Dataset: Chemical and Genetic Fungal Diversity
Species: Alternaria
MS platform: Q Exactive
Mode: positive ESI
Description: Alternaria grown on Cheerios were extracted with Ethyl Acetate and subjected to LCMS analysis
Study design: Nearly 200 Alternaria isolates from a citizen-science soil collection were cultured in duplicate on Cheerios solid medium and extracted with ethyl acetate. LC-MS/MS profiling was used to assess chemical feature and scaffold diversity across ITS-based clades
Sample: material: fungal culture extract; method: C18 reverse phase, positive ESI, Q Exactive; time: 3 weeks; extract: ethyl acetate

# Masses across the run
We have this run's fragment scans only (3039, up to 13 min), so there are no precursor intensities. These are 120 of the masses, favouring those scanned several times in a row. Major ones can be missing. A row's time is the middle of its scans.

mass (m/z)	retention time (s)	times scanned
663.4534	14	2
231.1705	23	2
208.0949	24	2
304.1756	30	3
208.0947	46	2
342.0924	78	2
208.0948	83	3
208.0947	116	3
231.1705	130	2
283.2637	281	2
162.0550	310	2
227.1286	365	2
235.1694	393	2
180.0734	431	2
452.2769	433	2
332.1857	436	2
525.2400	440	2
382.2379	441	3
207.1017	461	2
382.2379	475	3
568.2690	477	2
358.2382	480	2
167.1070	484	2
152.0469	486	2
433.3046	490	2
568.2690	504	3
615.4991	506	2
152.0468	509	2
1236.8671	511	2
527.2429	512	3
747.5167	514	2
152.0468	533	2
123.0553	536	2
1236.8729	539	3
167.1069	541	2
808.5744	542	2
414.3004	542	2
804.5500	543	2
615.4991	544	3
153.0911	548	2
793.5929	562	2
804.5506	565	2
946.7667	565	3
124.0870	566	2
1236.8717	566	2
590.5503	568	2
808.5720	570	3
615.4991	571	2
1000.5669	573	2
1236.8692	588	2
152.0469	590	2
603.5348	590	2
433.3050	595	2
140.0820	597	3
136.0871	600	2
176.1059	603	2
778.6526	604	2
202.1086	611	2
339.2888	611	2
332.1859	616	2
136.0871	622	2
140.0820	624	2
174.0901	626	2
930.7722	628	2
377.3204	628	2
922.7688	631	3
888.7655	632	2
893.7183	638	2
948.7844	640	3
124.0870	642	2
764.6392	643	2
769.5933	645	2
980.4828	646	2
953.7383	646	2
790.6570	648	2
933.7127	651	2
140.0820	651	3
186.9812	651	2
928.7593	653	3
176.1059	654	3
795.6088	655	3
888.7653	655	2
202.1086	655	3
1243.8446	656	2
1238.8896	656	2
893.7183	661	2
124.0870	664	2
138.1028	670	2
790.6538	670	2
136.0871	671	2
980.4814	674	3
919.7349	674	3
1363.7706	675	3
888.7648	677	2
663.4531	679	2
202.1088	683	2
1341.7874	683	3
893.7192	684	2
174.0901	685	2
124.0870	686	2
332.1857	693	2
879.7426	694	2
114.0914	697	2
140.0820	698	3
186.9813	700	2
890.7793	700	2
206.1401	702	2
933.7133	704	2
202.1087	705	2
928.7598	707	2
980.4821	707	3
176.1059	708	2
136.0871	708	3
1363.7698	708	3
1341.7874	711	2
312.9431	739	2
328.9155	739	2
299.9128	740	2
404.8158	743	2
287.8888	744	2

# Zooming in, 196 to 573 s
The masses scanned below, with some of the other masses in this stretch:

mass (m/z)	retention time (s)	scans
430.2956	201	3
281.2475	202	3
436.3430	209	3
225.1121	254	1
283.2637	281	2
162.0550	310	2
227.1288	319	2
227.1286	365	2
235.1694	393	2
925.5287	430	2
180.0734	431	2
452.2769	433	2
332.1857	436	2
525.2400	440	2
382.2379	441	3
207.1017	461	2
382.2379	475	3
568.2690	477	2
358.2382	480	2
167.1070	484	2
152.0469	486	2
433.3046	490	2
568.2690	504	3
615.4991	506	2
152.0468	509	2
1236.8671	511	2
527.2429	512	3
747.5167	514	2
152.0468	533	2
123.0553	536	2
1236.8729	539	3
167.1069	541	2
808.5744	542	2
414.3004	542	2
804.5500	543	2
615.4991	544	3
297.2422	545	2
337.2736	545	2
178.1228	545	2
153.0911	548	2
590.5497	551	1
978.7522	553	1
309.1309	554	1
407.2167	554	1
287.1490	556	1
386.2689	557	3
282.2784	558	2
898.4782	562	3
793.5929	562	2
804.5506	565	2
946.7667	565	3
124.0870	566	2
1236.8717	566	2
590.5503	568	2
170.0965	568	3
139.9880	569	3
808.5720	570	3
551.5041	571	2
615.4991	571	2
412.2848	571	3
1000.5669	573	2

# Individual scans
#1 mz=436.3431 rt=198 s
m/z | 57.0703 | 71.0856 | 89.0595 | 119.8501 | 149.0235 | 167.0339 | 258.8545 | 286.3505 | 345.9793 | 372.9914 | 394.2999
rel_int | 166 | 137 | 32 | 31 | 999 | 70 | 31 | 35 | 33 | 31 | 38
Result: C26H46NO4+; most likely C26H42O4 as [M+NH4]+. No structure assigned. (p = 0.90). Class: Benzene and substituted derivatives.
Ranked candidates for C26H42O4 [M+NH4]+:
Dinonyl phthalate, CCCCCCCCCOC(=O)c1ccccc1C(=O)OCCCCCCCCC, p=0.11
Octyl decyl phthalate, CCCCCCCCCCOC(=O)c1ccccc1C(=O)OCCCCCCCC, p=0.05
1-O-heptyl 2-O-undecyl benzene-1,2-dicarboxylate, CCCCCCCCCCCOC(=O)c1ccccc1C(=O)OCCCCCCC, p=0.04
bis(2-ethylheptyl) benzene-1,2-dicarboxylate, CCCCCC(CC)COC(=O)c1ccccc1C(=O)OCC(CC)CCCCC, p=0.03
not listed, p=0.77
Assigned peaks:
57.0703 C4H9+
71.0856 C5H11+
149.0235 C8H5O3+
167.0339 C8H7O4+

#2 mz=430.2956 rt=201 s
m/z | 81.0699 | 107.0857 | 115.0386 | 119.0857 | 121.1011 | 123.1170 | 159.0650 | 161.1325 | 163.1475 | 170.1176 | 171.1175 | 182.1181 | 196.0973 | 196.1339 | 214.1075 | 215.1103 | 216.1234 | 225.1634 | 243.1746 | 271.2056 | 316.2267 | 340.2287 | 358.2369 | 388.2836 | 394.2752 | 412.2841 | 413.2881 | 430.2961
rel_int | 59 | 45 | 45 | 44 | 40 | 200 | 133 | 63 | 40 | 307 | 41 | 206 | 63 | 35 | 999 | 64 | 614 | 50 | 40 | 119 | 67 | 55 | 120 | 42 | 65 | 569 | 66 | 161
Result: Level 3: C26H39NO4 | [M+H]+ | CCC(C)c1c(O)c(C(=O)C2C3C(C)CC(C)CC3C=CC2C2(C)OC2C)c(O)n1C or isomer.
Assigned peaks:
81.0699 C6H9+
107.0857 C8H11+
119.0857 C9H11+
121.1011 C9H13+
161.1325 C12H17+
163.1475 C12H19+
170.1176 C9H16NO2+
171.1175 C13H15+
182.1181 C10H16NO2+
196.0973 C10H14NO3+
196.1339 C11H18NO2+
214.1075 C10H16NO4+
225.1634 C17H21+
243.1746 C17H23O+
316.2267 C20H30NO2+
358.2369 C22H32NO3+ loss of C4H8O
388.2836 C24H38NO3+ loss of C2H2O
394.2752 C26H36NO2+ loss of 2 H2O
412.2841 C26H38NO3+ loss of H2O
430.2961 C26H40NO4+ (precursor)

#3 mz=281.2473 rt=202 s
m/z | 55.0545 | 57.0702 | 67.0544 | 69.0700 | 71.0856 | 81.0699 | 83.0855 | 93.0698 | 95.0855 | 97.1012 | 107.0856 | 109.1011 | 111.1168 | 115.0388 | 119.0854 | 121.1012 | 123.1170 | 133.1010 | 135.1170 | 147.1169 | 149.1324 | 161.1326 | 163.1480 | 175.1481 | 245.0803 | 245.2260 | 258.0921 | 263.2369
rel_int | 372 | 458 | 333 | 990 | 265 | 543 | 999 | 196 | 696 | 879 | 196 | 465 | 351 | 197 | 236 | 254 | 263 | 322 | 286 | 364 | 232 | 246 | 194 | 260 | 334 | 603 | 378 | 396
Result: Ion formula C18H33O2+; adduct and structure open. (p = 1.00). Class: Fatty Acyls.
Assigned peaks:
55.0545 C4H7+
57.0702 C4H9+
67.0544 C5H7+
69.0700 C5H9+
71.0856 C5H11+
81.0699 C6H9+
83.0855 C6H11+
93.0698 C7H9+
95.0855 C7H11+
97.1012 C7H13+
107.0856 C8H11+
109.1011 C8H13+
111.1168 C8H15+
119.0854 C9H11+
121.1012 C9H13+
123.1170 C9H15+
133.1010 C10H13+
135.1170 C10H15+
147.1169 C11H15+
149.1324 C11H17+
163.1480 C12H19+
245.2260 C18H29+ loss of 2 H2O
263.2369 C18H31O+ loss of H2O

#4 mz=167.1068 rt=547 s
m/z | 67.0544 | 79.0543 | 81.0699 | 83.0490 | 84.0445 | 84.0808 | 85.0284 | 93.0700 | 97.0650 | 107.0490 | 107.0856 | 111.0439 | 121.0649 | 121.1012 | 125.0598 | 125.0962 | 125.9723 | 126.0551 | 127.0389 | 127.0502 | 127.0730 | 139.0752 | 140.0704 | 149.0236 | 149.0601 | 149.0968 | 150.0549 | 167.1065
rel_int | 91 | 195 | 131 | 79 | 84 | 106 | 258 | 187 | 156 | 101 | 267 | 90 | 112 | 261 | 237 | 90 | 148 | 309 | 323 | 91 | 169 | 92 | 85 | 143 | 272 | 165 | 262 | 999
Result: Mass differences fit H2O to 149.0968, C3H6 to 125.0598, CH2O2 to 121.1012, C2H4O2 to 107.0856. Small ions: 125.0962 C8H13O+, 125.0598 C7H9O2+, 121.1012 C9H13+, 121.0649 C8H9O+, 111.0439 C6H7O2+, 107.0856 C8H11+, 107.0490 C7H7O+, 97.0650 C6H9O+, 93.0700 C7H9+, 85.0284 C4H5O2+, 83.0490 C5H7O+, 81.0699 C6H9+, 79.0543 C6H7+, 67.0544 C5H7+.

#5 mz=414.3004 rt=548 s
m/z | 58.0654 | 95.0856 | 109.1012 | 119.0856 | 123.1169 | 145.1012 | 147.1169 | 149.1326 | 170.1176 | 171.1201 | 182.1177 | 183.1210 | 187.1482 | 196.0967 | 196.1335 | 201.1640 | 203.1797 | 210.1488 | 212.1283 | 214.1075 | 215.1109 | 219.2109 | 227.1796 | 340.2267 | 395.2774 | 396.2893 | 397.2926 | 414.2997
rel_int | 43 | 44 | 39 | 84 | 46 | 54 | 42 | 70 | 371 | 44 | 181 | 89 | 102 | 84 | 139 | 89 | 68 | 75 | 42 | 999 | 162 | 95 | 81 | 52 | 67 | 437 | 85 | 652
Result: C26H40NO3+; most likely C26H39NO3 as [M+H]+. No structure assigned. (p = 0.99).
Ranked candidates for C26H39NO3 [M+H]+:
CC=C(C)C1C=CC2CC(C)CC(C)C2C1C(O)=C1C(=O)C(C(C)CC)N(C)C1=O, p=0.28
Trichobotrysin E, CC=C(C)C1C(C)=CC2CCCC(C)C2C1C(O)=C1C(=O)C(C(C)CC)N(C)C1=O, p=0.17
not listed, p=0.55
Assigned peaks:
58.0654 C3H8N+
95.0856 C7H11+
119.0856 C9H11+
123.1169 C9H15+
145.1012 C11H13+
147.1169 C11H15+
149.1326 C11H17+
170.1176 C9H16NO2+
182.1177 C10H16NO2+
187.1482 C14H19+
196.0967 C10H14NO3+
196.1335 C11H18NO2+
201.1640 C15H21+
203.1797 C15H23+
210.1488 C12H20NO2+
212.1283 C11H18NO3+
219.2109 C16H27+
227.1796 C17H23+
340.2267 C22H30NO2+ loss of C4H10O
396.2893 C26H38NO2+ loss of H2O
414.2997 C26H40NO3+ (precursor)

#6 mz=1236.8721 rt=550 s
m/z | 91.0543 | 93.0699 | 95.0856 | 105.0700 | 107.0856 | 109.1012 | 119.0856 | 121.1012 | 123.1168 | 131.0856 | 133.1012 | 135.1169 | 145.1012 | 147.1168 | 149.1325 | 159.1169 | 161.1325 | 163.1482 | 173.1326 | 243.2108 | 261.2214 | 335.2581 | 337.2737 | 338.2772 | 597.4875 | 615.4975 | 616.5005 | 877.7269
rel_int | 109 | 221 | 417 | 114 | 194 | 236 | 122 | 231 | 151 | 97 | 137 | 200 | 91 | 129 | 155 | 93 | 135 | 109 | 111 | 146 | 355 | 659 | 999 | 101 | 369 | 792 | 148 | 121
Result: Small ions: 173.1326 C13H17+, 163.1482 C12H19+, 161.1325 C12H17+, 159.1169 C12H15+, 149.1325 C11H17+, 147.1168 C11H15+, 145.1012 C11H13+, 135.1169 C10H15+, 133.1012 C10H13+, 131.0856 C10H11+, 123.1168 C9H15+, 121.1012 C9H13+, 119.0856 C9H11+, 109.1012 C8H13+, 107.0856 C8H11+, 105.0700 C8H9+, 95.0856 C7H11+, 93.0699 C7H9+, 91.0543 C7H7+.

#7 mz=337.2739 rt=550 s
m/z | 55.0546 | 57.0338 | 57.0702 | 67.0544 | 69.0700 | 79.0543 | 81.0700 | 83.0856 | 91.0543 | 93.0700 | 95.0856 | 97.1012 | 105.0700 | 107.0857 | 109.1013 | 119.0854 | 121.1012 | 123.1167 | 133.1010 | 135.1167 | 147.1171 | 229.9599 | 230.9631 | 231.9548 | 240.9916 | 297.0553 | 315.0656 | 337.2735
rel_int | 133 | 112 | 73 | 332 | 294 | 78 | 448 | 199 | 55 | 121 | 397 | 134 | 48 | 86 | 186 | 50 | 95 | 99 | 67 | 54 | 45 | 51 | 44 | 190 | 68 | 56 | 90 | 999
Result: A weak lead: MG 18:2, C21H38O4, [M+H-H2O]+. (p = 0.69).
Assigned peaks:
55.0546 C4H7+
57.0338 C3H5O+
57.0702 C4H9+
67.0544 C5H7+
69.0700 C5H9+
79.0543 C6H7+
81.0700 C6H9+
83.0856 C6H11+
91.0543 C7H7+
93.0700 C7H9+
95.0856 C7H11+
97.1012 C7H13+
105.0700 C8H9+
107.0857 C8H11+
109.1013 C8H13+
119.0854 C9H11+
121.1012 C9H13+
123.1167 C9H15+
133.1010 C10H13+
135.1167 C10H15+
147.1171 C11H15+
337.2735 C21H37O3+ (precursor)

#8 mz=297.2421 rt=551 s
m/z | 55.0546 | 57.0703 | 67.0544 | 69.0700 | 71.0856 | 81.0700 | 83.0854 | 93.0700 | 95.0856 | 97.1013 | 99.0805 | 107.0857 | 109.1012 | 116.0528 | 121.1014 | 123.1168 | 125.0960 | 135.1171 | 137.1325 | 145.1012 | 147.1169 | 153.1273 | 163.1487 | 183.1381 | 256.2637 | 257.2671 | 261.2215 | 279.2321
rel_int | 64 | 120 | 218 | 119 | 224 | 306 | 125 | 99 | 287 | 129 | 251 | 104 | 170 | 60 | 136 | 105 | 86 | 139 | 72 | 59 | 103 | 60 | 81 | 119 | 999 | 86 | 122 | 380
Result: Ion formula C18H33O3+; adduct and structure open. (p = 1.00).
Assigned peaks:
55.0546 C4H7+
57.0703 C4H9+
67.0544 C5H7+
69.0700 C5H9+
71.0856 C5H11+
81.0700 C6H9+
83.0854 C6H11+
93.0700 C7H9+
95.0856 C7H11+
97.1013 C7H13+
99.0805 C6H11O+
107.0857 C8H11+
109.1012 C8H13+
121.1014 C9H13+
123.1168 C9H15+
125.0960 C8H13O+
135.1171 C10H15+
137.1325 C10H17+
145.1012 C11H13+
147.1169 C11H15+
153.1273 C10H17O+
163.1487 C12H19+
183.1381 C11H19O2+
261.2215 C18H29O+ loss of 2 H2O
279.2321 C18H31O2+ loss of H2O

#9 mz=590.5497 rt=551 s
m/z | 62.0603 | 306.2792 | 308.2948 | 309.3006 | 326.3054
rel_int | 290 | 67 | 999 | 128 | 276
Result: C38H72NO3+; most likely C38H71NO3 as [M+H]+. No structure assigned. (p = 0.83).
Assigned peaks:
62.0603 C2H8NO+
306.2792 C20H36NO+
308.2948 C20H38NO+
326.3054 C20H40NO2+

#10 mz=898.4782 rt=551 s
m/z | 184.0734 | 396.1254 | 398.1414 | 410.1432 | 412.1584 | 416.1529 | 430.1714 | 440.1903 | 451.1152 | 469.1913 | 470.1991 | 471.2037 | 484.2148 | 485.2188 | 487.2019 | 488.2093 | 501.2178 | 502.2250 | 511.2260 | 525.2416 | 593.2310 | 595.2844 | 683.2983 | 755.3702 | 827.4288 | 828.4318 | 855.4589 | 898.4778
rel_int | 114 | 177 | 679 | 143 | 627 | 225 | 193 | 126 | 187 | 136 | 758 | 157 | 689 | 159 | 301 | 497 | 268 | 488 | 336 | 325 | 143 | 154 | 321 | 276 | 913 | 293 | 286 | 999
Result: Not annotated.

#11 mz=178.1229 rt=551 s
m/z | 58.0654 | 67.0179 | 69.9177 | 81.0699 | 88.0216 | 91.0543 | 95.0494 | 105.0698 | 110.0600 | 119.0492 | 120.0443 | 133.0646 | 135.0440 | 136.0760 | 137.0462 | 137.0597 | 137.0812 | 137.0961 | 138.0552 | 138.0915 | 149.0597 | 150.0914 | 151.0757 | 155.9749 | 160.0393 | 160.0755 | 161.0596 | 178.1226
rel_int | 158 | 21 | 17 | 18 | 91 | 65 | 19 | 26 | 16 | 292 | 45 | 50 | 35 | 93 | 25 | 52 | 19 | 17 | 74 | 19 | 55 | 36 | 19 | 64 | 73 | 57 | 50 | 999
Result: C11H16NO+; most likely C11H15NO as [M+H]+. No structure assigned. (p = 0.81).
Assigned peaks:
58.0654 C3H8N+
67.0179 C4H3O+
81.0699 C6H9+ loss of C5H7NO
91.0543 C7H7+ loss of C4H9NO
95.0494 C6H7O+ loss of C5H9N
105.0698 C8H9+ loss of C3H7NO
110.0600 C6H8NO+ loss of C5H8
119.0492 C8H7O+ loss of C3H9N
120.0443 C7H6NO+ loss of C4H10
133.0646 C9H9O+ loss of C2H7N
136.0760 C8H10NO+ loss of C3H6
137.0961 C9H13O+ loss of C2H3N
138.0915 C8H12NO+ loss of C3H4
150.0914 C9H12NO+ loss of C2H4
178.1226 C11H16NO+ (precursor)

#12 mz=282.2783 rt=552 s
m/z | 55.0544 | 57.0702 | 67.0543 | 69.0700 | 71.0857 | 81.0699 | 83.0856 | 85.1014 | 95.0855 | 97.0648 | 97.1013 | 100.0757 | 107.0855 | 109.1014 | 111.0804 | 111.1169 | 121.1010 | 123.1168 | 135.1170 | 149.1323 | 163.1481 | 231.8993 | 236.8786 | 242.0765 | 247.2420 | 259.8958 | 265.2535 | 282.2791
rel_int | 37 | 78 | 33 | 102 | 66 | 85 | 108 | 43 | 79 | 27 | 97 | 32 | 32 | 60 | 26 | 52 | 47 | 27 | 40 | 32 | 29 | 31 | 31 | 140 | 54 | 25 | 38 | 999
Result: Ion formula C18H36NO+; adduct and structure open. (p = 0.99). Class: Fatty Acyls.
Assigned peaks:
55.0544 C4H7+
57.0702 C4H9+
67.0543 C5H7+
69.0700 C5H9+
71.0857 C5H11+
81.0699 C6H9+
83.0856 C6H11+
85.1014 C6H13+
95.0855 C7H11+
97.0648 C6H9O+
97.1013 C7H13+
100.0757 C5H10NO+
107.0855 C8H11+
109.1014 C8H13+
111.0804 C7H11O+
111.1169 C8H15+
121.1010 C9H13+
123.1168 C9H15+
135.1170 C10H15+
149.1323 C11H17+
247.2420 C18H31+ loss of H2O + NH3
265.2535 C18H33O+ loss of NH3
282.2791 C18H36NO+ (precursor)

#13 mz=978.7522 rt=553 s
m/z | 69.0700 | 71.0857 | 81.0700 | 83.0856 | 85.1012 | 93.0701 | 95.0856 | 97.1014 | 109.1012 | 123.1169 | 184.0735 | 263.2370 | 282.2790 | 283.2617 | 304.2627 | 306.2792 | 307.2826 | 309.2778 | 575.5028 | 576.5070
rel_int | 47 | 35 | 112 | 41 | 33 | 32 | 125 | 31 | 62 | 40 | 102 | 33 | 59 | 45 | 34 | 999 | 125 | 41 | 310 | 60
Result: C57H105NO9P+; most likely C57H104NO9P as [M+H]+. No structure assigned. (p = 0.80). Class: Glycerophospholipids. A better scan would help confirm this.
Assigned peaks:
69.0700 C5H9+
81.0700 C6H9+
83.0856 C6H11+
95.0856 C7H11+
109.1012 C8H13+
123.1169 C9H15+
184.0735 C5H15NO4P+
282.2790 C18H36NO+
306.2792 C20H36NO+
575.5028 C37H67O4+

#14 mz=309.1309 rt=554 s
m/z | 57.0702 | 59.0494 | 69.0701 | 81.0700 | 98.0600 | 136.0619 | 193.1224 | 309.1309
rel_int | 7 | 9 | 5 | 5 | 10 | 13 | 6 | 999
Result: C14H22NaO6+; most likely C14H22O6 as [M+Na]+. No structure assigned. A better scan would help confirm this. (p = 0.70).
Assigned peaks:
57.0702 C4H9+
59.0494 C3H7O+
69.0701 C5H9+
81.0700 C6H9+
193.1224 C12H17O2+
309.1309 C14H22NaO6+ (precursor)

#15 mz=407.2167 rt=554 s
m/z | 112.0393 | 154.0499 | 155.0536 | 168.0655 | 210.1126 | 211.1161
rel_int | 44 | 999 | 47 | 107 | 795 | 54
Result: Small ions: 168.0655 C8H10NO3+, 154.0499 C7H8NO3+.

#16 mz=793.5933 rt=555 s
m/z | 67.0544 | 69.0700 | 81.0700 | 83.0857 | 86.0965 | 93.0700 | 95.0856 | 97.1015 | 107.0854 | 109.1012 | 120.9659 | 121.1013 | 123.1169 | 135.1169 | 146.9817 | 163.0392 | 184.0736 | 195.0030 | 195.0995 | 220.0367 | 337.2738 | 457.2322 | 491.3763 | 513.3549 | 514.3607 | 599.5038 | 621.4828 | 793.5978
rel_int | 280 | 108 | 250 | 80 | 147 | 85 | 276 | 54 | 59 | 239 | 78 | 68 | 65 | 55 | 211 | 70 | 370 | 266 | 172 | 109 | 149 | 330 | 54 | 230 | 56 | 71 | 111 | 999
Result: Small ions: 135.1169 C10H15+, 123.1169 C9H15+, 121.1013 C9H13+, 109.1012 C8H13+, 107.0854 C8H11+, 97.1015 C7H13+, 95.0856 C7H11+, 93.0700 C7H9+, 86.0965 C5H12N+, 83.0857 C6H11+, 81.0700 C6H9+, 69.0700 C5H9+, 67.0544 C5H7+.

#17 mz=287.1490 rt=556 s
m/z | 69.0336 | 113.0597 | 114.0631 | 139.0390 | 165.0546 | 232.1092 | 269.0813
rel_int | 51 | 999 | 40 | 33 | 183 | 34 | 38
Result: Tentatively C=C(C)C(=O)OCCOCCOCCOC(=O)C(=C)C (C14H22O6, [M+H]+). (p = 0.69). Class: Carboxylic acids and derivatives.
Ranked candidates for C14H22O6 [M+H]+:
C=C(C)C(=O)OCCOCCOCCOC(=O)C(=C)C, p=0.69
not listed, p=0.31
Assigned peaks:
69.0336 C4H5O+
113.0597 C6H9O2+

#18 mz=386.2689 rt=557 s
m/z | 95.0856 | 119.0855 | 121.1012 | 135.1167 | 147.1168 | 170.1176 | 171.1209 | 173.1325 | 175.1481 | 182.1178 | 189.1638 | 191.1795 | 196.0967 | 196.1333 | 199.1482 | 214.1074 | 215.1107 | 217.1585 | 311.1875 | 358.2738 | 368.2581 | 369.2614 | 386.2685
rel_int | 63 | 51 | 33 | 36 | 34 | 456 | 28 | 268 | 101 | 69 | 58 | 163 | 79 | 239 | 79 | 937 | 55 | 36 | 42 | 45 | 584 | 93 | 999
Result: C24H36NO3+; most likely C24H35NO3 as [M+H]+. No structure assigned. (p = 0.92).
Assigned peaks:
95.0856 C7H11+
119.0855 C9H11+
170.1176 C9H16NO2+
173.1325 C13H17+
175.1481 C13H19+
182.1178 C10H16NO2+
189.1638 C14H21+
191.1795 C14H23+
196.0967 C10H14NO3+
196.1333 C11H18NO2+
199.1482 C15H19+
358.2738 C23H36NO2+ loss of CO
368.2581 C24H34NO2+ loss of H2O
386.2685 C24H36NO3+ (precursor)

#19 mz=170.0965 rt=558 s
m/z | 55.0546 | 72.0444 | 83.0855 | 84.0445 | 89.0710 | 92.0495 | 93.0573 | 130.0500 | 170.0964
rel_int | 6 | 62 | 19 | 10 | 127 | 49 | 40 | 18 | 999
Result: Ion formula C12H12N+; adduct and structure open.

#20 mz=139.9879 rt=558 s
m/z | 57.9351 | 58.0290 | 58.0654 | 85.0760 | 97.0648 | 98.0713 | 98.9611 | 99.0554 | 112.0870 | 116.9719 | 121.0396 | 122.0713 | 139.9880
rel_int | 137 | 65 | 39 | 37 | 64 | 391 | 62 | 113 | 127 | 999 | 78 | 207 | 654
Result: Not annotated.

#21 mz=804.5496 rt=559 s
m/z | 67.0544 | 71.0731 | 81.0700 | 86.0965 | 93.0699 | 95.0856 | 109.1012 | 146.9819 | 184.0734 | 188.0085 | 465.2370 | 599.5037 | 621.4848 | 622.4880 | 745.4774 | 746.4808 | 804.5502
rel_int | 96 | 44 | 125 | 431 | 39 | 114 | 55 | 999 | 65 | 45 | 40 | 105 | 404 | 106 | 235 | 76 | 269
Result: A weak lead: PC 36:4, C44H80NO8P, [M+Na]+. (p = 0.60).
Assigned peaks:
67.0544 C5H7+
81.0700 C6H9+
86.0965 C5H12N+
95.0856 C7H11+
109.1012 C8H13+
146.9819 C2H5NaO4P+
188.0085 C4H8NNaO4P+
465.2370 C23H39NaO6P+
599.5037 C39H67O4+
745.4774 C41H71NaO8P+ loss of C3H9N
804.5502 C44H80NNaO8P+ (precursor)

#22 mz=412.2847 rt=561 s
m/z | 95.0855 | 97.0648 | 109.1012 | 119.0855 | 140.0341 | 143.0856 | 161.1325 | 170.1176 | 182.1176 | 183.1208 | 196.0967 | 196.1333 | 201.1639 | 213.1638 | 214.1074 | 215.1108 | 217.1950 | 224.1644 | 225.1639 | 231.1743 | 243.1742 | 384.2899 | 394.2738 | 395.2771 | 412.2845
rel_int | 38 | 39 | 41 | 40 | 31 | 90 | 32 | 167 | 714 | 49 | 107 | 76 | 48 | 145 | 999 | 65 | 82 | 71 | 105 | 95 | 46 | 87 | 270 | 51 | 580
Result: Ion formula C26H38NO3+; adduct and structure open. (p = 0.99).
Assigned peaks:
109.1012 C8H13+
143.0856 C11H11+
170.1176 C9H16NO2+
182.1176 C10H16NO2+
196.0967 C10H14NO3+
196.1333 C11H18NO2+
201.1639 C15H21+
213.1638 C16H21+
217.1950 C16H25+
224.1644 C13H22NO2+
225.1639 C17H21+
231.1743 C16H23O+
243.1742 C17H23O+
384.2899 C25H38NO2+ loss of CO
394.2738 C26H36NO2+ loss of H2O
412.2845 C26H38NO3+ (precursor)

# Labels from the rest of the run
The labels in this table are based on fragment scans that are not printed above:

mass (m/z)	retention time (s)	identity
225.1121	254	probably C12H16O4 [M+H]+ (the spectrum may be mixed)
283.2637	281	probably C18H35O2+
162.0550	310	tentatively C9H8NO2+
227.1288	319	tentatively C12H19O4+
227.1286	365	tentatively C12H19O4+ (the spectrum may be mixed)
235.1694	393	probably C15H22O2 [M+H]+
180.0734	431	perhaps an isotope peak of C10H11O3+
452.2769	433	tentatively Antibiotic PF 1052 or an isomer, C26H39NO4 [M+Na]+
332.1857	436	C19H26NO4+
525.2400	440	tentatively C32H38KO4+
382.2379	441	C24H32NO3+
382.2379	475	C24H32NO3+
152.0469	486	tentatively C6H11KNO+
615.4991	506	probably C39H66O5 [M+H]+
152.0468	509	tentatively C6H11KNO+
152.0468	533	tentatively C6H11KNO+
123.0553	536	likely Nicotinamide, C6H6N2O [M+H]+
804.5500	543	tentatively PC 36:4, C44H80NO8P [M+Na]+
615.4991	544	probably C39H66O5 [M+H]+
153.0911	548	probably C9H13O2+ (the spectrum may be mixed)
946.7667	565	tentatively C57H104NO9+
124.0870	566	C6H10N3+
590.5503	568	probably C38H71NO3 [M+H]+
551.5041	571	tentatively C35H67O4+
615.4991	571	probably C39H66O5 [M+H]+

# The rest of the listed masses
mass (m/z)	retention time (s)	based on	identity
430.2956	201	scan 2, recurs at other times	tentatively CCC(C)c1c(O)c(C(=O)C2C3C(C)CC(C)CC3C=CC2C2(C)OC2C)c(O)n1C or an isomer, C26H39NO4 [M+H]+ (perhaps background, or a peak's tail)
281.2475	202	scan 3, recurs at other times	C18H33O2+ (perhaps background, or a peak's tail)
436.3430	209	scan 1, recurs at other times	probably C26H42O4 [M+NH4]+ (perhaps background, or a peak's tail)
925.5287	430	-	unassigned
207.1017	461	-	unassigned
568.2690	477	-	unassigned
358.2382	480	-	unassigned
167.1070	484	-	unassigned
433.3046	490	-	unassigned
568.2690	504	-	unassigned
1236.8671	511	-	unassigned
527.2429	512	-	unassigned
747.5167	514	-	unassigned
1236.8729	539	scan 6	unassigned
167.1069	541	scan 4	unassigned
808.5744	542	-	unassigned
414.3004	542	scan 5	probably C26H39NO3 [M+H]+
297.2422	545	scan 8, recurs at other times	C18H33O3+ (perhaps background, or a peak's tail)
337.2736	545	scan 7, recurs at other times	tentatively MG 18:2, C21H38O4 [M+H-H2O]+ (perhaps background, or a peak's tail)
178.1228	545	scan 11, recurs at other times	probably C11H15NO [M+H]+ (perhaps background, or a peak's tail)
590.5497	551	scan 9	probably C38H71NO3 [M+H]+
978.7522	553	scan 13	probably C57H104NO9P [M+H]+
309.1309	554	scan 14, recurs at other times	probably C14H22O6 [M+Na]+ (perhaps background, or a peak's tail)
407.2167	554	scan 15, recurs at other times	unassigned (perhaps background, or a peak's tail)
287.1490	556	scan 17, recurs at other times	tentatively C=C(C)C(=O)OCCOCCOCCOC(=O)C(=C)C, C14H22O6 [M+H]+, usually a lab contaminant (perhaps background, or a peak's tail)
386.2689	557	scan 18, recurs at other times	probably C24H35NO3 [M+H]+ (perhaps background, or a peak's tail)
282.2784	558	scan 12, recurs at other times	C18H36NO+ (perhaps background, or a peak's tail)
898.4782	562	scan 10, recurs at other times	unassigned (perhaps background, or a peak's tail)
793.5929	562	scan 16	unassigned
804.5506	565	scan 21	tentatively PC 36:4, C44H80NO8P [M+Na]+
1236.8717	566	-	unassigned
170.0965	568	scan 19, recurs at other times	probably C12H12N+ (perhaps background, or a peak's tail)
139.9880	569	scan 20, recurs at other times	unassigned (perhaps background, or a peak's tail)
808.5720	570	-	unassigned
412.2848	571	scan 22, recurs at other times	C26H38NO3+ (perhaps background, or a peak's tail)
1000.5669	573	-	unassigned